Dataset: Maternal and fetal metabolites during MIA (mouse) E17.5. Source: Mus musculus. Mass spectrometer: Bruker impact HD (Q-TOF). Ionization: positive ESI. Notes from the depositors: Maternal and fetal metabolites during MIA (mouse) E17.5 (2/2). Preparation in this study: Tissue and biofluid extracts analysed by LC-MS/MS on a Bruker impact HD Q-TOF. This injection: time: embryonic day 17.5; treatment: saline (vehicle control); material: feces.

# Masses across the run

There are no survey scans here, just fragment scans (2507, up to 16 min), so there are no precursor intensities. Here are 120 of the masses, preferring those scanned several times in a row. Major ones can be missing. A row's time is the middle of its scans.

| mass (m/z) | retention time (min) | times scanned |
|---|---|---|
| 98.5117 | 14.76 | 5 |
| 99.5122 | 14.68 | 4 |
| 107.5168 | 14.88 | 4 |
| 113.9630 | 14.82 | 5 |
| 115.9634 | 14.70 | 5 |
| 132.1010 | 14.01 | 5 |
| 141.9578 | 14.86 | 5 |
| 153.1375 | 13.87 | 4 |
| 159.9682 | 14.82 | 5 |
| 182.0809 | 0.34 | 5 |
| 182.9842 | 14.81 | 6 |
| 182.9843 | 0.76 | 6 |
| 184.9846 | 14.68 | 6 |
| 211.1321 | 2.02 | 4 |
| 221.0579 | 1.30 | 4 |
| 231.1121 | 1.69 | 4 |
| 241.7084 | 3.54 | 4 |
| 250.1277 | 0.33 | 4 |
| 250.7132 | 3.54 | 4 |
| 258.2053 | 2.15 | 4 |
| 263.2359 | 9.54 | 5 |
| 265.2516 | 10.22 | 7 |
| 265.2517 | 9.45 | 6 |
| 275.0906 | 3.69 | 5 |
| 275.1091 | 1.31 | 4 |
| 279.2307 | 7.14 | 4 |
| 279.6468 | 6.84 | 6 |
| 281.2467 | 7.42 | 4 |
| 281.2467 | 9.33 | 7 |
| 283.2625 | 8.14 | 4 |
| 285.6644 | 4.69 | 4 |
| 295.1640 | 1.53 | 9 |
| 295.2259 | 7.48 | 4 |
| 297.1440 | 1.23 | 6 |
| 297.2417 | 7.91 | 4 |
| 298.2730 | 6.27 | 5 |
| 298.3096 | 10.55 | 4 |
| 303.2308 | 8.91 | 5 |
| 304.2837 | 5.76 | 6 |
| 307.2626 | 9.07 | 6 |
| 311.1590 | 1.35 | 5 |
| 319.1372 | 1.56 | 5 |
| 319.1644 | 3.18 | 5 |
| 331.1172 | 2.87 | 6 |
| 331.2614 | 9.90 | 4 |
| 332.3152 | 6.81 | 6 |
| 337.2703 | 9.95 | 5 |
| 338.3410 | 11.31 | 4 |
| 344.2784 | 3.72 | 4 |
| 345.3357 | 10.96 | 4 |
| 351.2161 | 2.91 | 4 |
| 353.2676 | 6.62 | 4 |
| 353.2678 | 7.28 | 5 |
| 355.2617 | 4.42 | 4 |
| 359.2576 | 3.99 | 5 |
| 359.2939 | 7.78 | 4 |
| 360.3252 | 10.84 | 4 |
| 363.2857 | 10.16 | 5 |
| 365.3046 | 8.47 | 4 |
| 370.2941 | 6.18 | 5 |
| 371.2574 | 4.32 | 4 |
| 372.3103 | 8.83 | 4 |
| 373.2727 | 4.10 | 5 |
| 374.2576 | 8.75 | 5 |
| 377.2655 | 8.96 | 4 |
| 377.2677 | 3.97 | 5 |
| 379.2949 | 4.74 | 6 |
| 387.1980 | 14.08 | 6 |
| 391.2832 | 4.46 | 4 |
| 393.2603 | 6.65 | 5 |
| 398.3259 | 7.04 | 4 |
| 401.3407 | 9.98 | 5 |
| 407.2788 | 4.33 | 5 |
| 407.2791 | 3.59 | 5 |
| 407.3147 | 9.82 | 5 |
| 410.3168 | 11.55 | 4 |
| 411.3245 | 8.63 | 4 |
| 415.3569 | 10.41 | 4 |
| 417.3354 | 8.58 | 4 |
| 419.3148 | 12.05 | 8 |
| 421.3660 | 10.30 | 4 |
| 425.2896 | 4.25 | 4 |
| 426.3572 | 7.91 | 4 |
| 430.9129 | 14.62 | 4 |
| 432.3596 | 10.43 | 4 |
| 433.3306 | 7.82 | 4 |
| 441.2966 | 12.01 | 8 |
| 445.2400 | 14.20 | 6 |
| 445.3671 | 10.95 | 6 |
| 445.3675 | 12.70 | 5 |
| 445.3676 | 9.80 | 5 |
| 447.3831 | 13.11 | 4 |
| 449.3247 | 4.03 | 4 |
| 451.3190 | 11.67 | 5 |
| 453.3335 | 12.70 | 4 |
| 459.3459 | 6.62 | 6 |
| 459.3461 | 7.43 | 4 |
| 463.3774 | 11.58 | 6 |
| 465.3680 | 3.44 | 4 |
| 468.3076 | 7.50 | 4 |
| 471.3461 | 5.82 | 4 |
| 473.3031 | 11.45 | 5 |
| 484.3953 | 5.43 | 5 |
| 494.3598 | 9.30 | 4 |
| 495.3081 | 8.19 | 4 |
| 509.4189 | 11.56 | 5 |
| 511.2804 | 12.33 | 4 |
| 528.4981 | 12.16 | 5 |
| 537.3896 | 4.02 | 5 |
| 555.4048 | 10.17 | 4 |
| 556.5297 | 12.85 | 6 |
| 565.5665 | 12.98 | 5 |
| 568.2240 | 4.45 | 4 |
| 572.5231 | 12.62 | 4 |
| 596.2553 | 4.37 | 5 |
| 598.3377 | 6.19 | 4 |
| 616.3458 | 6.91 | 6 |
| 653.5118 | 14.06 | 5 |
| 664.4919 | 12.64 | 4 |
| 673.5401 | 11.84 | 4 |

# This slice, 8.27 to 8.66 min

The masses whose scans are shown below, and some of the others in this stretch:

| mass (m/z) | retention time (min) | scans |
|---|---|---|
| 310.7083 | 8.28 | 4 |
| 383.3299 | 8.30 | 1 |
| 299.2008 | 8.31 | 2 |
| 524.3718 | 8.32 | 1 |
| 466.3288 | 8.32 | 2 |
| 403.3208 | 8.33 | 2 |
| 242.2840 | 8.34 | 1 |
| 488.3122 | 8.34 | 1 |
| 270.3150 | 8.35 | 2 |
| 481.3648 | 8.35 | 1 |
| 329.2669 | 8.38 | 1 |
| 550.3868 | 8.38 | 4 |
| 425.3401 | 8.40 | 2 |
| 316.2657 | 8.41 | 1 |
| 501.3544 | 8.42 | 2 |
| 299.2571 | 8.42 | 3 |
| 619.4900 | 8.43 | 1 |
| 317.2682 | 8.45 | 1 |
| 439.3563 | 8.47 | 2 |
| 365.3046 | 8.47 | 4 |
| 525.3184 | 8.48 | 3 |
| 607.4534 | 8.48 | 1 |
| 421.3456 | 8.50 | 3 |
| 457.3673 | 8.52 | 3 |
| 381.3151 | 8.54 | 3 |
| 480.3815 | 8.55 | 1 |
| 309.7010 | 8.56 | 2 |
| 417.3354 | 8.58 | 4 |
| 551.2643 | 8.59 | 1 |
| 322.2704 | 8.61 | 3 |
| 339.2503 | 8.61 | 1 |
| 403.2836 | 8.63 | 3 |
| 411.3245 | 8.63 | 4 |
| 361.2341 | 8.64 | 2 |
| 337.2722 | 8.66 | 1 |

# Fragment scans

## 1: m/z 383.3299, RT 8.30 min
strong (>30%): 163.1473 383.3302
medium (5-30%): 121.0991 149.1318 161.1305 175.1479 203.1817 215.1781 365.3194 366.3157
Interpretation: Composition C27H43O+; not identified further.
Assigned peaks:
  383.3302 = precursor
  365.3194 = C27H41+ loss of H2O
  215.1781 = C16H23+
  175.1479 = C13H19+
  163.1473 = C12H19+
  149.1318 = C11H17+

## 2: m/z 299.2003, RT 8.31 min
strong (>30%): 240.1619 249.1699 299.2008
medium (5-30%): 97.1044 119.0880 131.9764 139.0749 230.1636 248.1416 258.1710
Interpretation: Ion formula probably C20H27O2+. The call may need more than this one scan. Some main peaks are unassigned, so the spectrum may be mixed.

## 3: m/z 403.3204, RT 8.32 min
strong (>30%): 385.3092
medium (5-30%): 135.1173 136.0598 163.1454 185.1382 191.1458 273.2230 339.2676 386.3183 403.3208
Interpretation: Composition C26H43O3+; not identified further.

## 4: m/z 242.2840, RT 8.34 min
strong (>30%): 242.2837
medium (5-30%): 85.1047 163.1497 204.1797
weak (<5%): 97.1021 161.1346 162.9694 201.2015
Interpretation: Ion formula probably C16H36N+.

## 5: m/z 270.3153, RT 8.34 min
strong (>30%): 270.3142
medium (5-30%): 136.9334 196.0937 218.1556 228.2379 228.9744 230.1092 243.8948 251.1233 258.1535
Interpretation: Ion formula probably C18H40N+.

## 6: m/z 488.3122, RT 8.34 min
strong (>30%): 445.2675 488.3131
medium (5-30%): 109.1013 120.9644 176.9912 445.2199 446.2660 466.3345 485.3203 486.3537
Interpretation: Losses from the precursor: C3H6 to 446.2660. Fragments with one fitting formula: 109.1013 C8H13+.

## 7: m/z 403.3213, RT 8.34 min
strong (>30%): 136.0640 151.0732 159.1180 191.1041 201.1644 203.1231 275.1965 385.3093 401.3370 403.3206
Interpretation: Composition C26H43O3+; not identified further. This scan alone may not settle the call. Some main peaks are unassigned, so the spectrum may be mixed.

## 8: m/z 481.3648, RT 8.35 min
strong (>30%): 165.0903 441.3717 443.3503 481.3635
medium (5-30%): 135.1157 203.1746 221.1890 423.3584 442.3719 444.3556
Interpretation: Fragments with one fitting formula: 135.1157 C10H15+.

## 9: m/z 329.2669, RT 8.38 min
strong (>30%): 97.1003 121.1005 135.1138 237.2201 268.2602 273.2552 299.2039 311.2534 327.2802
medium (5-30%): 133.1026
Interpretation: Ion formula probably C19H37O4+. Some main peaks are unassigned, so the spectrum may be mixed.

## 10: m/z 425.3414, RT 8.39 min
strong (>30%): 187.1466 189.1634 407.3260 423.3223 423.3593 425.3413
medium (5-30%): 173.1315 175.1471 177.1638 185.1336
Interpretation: Ion formula probably C29H45O2+.

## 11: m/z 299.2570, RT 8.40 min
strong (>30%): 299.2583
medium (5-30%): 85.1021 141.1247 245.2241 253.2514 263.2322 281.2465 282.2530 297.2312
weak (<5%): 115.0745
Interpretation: Composition C18H35O3+; not identified further.

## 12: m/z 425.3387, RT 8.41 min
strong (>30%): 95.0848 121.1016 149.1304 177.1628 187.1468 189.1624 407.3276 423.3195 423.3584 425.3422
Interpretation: Ion formula probably C29H45O2+. This scan alone may not settle the call. Some main peaks are unassigned, so the spectrum may be mixed.

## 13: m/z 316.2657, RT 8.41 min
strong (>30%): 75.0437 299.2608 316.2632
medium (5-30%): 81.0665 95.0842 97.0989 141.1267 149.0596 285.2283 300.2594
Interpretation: Fragments with one fitting formula: 141.1267 C9H17O+, 75.0437 C3H7O2+.

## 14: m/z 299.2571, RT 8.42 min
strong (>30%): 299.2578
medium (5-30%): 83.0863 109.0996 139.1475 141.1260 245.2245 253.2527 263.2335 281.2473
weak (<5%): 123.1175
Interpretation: Composition C18H35O3+; not identified further. This scan alone may not settle the call.
Assigned peaks:
  299.2578 = precursor
  281.2473 = C18H33O2+ loss of H2O
  253.2527 = C17H33O+ loss of CH2O2
  245.2245 = C18H29+ loss of 3 H2O
  141.1260 = C9H17O+
  139.1475 = C10H19+

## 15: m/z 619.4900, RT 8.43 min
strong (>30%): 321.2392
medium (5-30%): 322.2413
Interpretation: Ion formula probably C36H68NaO6+.
Assigned peaks:
  321.2392 = C18H34NaO3+

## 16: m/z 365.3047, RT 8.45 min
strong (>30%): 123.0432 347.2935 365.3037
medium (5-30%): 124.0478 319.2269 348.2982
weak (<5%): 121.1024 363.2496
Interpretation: Ion formula probably C23H41O3+. The call may need more than this one scan.
Assigned peaks:
  365.3037 = precursor
  347.2935 = C23H39O2+ loss of H2O
  123.0432 = C7H7O2+

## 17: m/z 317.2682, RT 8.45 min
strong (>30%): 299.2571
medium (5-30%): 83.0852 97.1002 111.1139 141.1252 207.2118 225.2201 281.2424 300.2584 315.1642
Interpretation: Ion C18H37O4+, likely [M+H]+ of C18H36O4; structure open.
Assigned peaks:
  299.2571 = C18H35O3+ loss of H2O
  225.2201 = C15H29O+ loss of C3H8O3
  97.1002 = C7H13+
  83.0852 = C6H11+

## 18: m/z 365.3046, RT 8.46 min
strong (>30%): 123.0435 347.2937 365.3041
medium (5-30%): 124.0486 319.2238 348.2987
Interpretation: Losses from the precursor: H2O to 347.2937. Fragments with one fitting formula: 123.0435 C7H7O2+.

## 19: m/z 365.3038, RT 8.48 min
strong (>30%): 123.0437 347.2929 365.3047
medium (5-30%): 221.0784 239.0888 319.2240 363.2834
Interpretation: Ion formula probably C23H41O3+. The call may need more than this one scan.
Assigned peaks:
  365.3047 = precursor
  347.2929 = C23H39O2+ loss of H2O
  123.0437 = C7H7O2+

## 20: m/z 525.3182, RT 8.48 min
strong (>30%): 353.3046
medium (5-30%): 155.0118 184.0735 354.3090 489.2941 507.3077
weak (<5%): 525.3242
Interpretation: A weak lead: LPG 19:1, C25H49O9P, [M+H]+.
Assigned peaks:
  507.3077 = C25H48O8P+ loss of H2O
  489.2941 = C25H46O7P+ loss of 2 H2O
  353.3046 = C22H41O3+

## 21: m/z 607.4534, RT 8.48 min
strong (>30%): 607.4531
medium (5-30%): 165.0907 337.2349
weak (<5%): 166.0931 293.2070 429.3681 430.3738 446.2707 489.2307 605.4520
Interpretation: Ion formula probably C36H63O7+. This scan alone may not settle the call.
Structure candidates for C36H62O7 [M+H]+, most likely first:
  Cc1c(C)c2c(c(C)c1OC(=O)OCCC(CO)(CO)CO)CCC(C)(CCCC(C)CCCC(C)CCCC(C)C)O2 (0.10)
  other (0.90)
Assigned peaks:
  607.4531 = precursor
  337.2349 = C20H33O4+
  165.0907 = C10H13O2+

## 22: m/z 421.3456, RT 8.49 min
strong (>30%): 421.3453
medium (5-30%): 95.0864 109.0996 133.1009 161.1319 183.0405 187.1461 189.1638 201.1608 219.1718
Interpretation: Composition C30H45O+; not identified further.

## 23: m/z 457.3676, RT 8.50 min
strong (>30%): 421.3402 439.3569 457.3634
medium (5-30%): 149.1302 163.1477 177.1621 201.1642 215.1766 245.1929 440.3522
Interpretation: Ion formula probably C30H49O3+. This scan alone may not settle the call.

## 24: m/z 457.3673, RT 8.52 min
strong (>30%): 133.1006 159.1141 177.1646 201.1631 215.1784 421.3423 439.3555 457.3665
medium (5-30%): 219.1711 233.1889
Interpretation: Ion formula probably C30H49O3+. This scan alone may not settle the call.

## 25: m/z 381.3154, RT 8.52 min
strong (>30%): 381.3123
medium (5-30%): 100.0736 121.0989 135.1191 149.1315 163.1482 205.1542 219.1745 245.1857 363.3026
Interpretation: Fragments with one fitting formula: 163.1482 C12H19+, 149.1315 C11H17+.

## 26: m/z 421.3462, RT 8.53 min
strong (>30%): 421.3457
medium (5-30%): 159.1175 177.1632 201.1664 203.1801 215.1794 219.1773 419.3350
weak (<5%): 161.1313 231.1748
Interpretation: Ion formula probably C30H45O+.

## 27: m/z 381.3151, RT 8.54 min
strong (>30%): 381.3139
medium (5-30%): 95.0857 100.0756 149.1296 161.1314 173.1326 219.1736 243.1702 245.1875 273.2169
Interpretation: Ion formula probably C27H41O+.

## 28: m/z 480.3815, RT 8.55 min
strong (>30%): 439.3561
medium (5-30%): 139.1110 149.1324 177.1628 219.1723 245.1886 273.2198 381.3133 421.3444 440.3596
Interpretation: Formula candidates: C32H50NO2+, score 0.35. Fragments with one fitting formula: 149.1324 C11H17+.

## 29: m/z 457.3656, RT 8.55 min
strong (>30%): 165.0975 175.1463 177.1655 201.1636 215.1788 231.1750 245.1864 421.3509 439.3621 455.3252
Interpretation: Ion formula probably C30H49O3+.

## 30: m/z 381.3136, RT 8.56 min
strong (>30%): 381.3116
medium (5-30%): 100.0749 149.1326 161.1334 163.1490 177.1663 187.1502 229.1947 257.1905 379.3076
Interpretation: Fragments with one fitting formula: 149.1326 C11H17+.

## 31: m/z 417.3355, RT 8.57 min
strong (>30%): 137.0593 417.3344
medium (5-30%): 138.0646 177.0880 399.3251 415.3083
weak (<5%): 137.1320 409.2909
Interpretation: Ion C27H45O3+, likely [M+H]+ of C27H44O3; structure open. This scan alone may not settle the call.
Assigned peaks:
  417.3344 = precursor
  399.3251 = C27H43O2+ loss of H2O
  137.1320 = C10H17+
  137.0593 = C8H9O2+

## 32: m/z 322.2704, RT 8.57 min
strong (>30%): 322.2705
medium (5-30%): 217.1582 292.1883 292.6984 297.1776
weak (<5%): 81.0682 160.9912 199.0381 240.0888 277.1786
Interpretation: Ion formula probably C18H37NNaO2+. Another ion of the same compound would help confirm this.

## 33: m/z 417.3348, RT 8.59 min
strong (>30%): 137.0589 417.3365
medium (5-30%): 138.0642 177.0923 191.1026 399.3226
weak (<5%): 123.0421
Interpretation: Ion C27H45O3+, likely [M+H]+ of C27H44O3; structure open. This scan alone may not settle the call.
Assigned peaks:
  417.3365 = precursor
  399.3226 = C27H43O2+ loss of H2O
  137.0589 = C8H9O2+

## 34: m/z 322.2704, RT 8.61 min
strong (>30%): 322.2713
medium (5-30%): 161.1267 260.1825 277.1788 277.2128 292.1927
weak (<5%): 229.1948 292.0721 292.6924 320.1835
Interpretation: Composition C18H37NNaO2+; not identified further. Another ion of the same compound would help confirm this.

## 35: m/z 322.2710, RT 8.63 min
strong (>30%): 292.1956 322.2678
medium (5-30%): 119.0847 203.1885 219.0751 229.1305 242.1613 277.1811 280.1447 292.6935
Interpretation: Fragments with one fitting formula: 119.0847 C9H11+.

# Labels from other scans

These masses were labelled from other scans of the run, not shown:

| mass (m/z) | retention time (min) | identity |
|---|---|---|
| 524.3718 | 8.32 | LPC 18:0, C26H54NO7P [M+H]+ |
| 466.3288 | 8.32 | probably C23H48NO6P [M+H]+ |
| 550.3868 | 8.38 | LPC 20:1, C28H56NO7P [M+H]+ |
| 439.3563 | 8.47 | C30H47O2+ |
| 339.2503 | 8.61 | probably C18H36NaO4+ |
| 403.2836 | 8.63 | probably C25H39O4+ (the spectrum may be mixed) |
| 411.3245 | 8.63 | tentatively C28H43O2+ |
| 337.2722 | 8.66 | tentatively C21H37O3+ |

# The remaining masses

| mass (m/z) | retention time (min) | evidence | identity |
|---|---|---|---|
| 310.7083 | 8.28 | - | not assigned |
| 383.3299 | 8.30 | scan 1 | C27H43O+ |
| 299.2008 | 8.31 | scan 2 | tentatively C20H27O2+ (the spectrum may be mixed) |
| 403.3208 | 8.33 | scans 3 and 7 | probably C26H43O3+ |
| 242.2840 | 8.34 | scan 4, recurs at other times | tentatively C16H36N+ (perhaps background, or a peak's tail) |
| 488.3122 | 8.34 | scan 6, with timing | probably [M+Na]+ of the molecule that gives 466.3288 (C23H48NO6P) |
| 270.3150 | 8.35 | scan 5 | tentatively C18H40N+ |
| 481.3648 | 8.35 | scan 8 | not assigned |
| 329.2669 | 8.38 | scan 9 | tentatively C19H37O4+ (the spectrum may be mixed) |
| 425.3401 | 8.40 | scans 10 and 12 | tentatively C29H45O2+ |
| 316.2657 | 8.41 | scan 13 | not assigned |
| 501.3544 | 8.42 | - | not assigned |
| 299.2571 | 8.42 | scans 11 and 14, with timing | probably [M+H-H2O]+ of the molecule that gives 317.2682 (C18H36O4) |
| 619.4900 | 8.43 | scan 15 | tentatively C36H68NaO6+ |
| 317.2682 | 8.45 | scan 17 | probably C18H36O4 [M+H]+ |
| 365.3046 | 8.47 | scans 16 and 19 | tentatively C23H41O3+ |
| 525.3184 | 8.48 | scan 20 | tentatively LPG 19:1, C25H49O9P [M+H]+ |
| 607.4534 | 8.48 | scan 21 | tentatively C36H63O7+ |
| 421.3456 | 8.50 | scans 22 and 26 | probably C30H45O+ |
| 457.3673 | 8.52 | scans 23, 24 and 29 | tentatively C30H49O3+ |
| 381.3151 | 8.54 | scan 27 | tentatively C27H41O+ |
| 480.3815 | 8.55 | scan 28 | not assigned |
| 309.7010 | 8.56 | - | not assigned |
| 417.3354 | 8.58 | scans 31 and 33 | probably C27H44O3 [M+H]+ |
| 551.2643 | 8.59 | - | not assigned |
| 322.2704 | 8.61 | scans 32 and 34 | tentatively C18H37NNaO2+ |
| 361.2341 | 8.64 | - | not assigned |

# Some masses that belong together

- At 8.32 min, 2 masses probably come from one molecule, C23H48NO6P: 466.3288 [M+H]+ and 488.3122 [M+Na]+.
- At 8.45 min, 2 masses probably come from one molecule, C18H36O4: 317.2682 [M+H]+ and 299.2571 [M+H-H2O]+.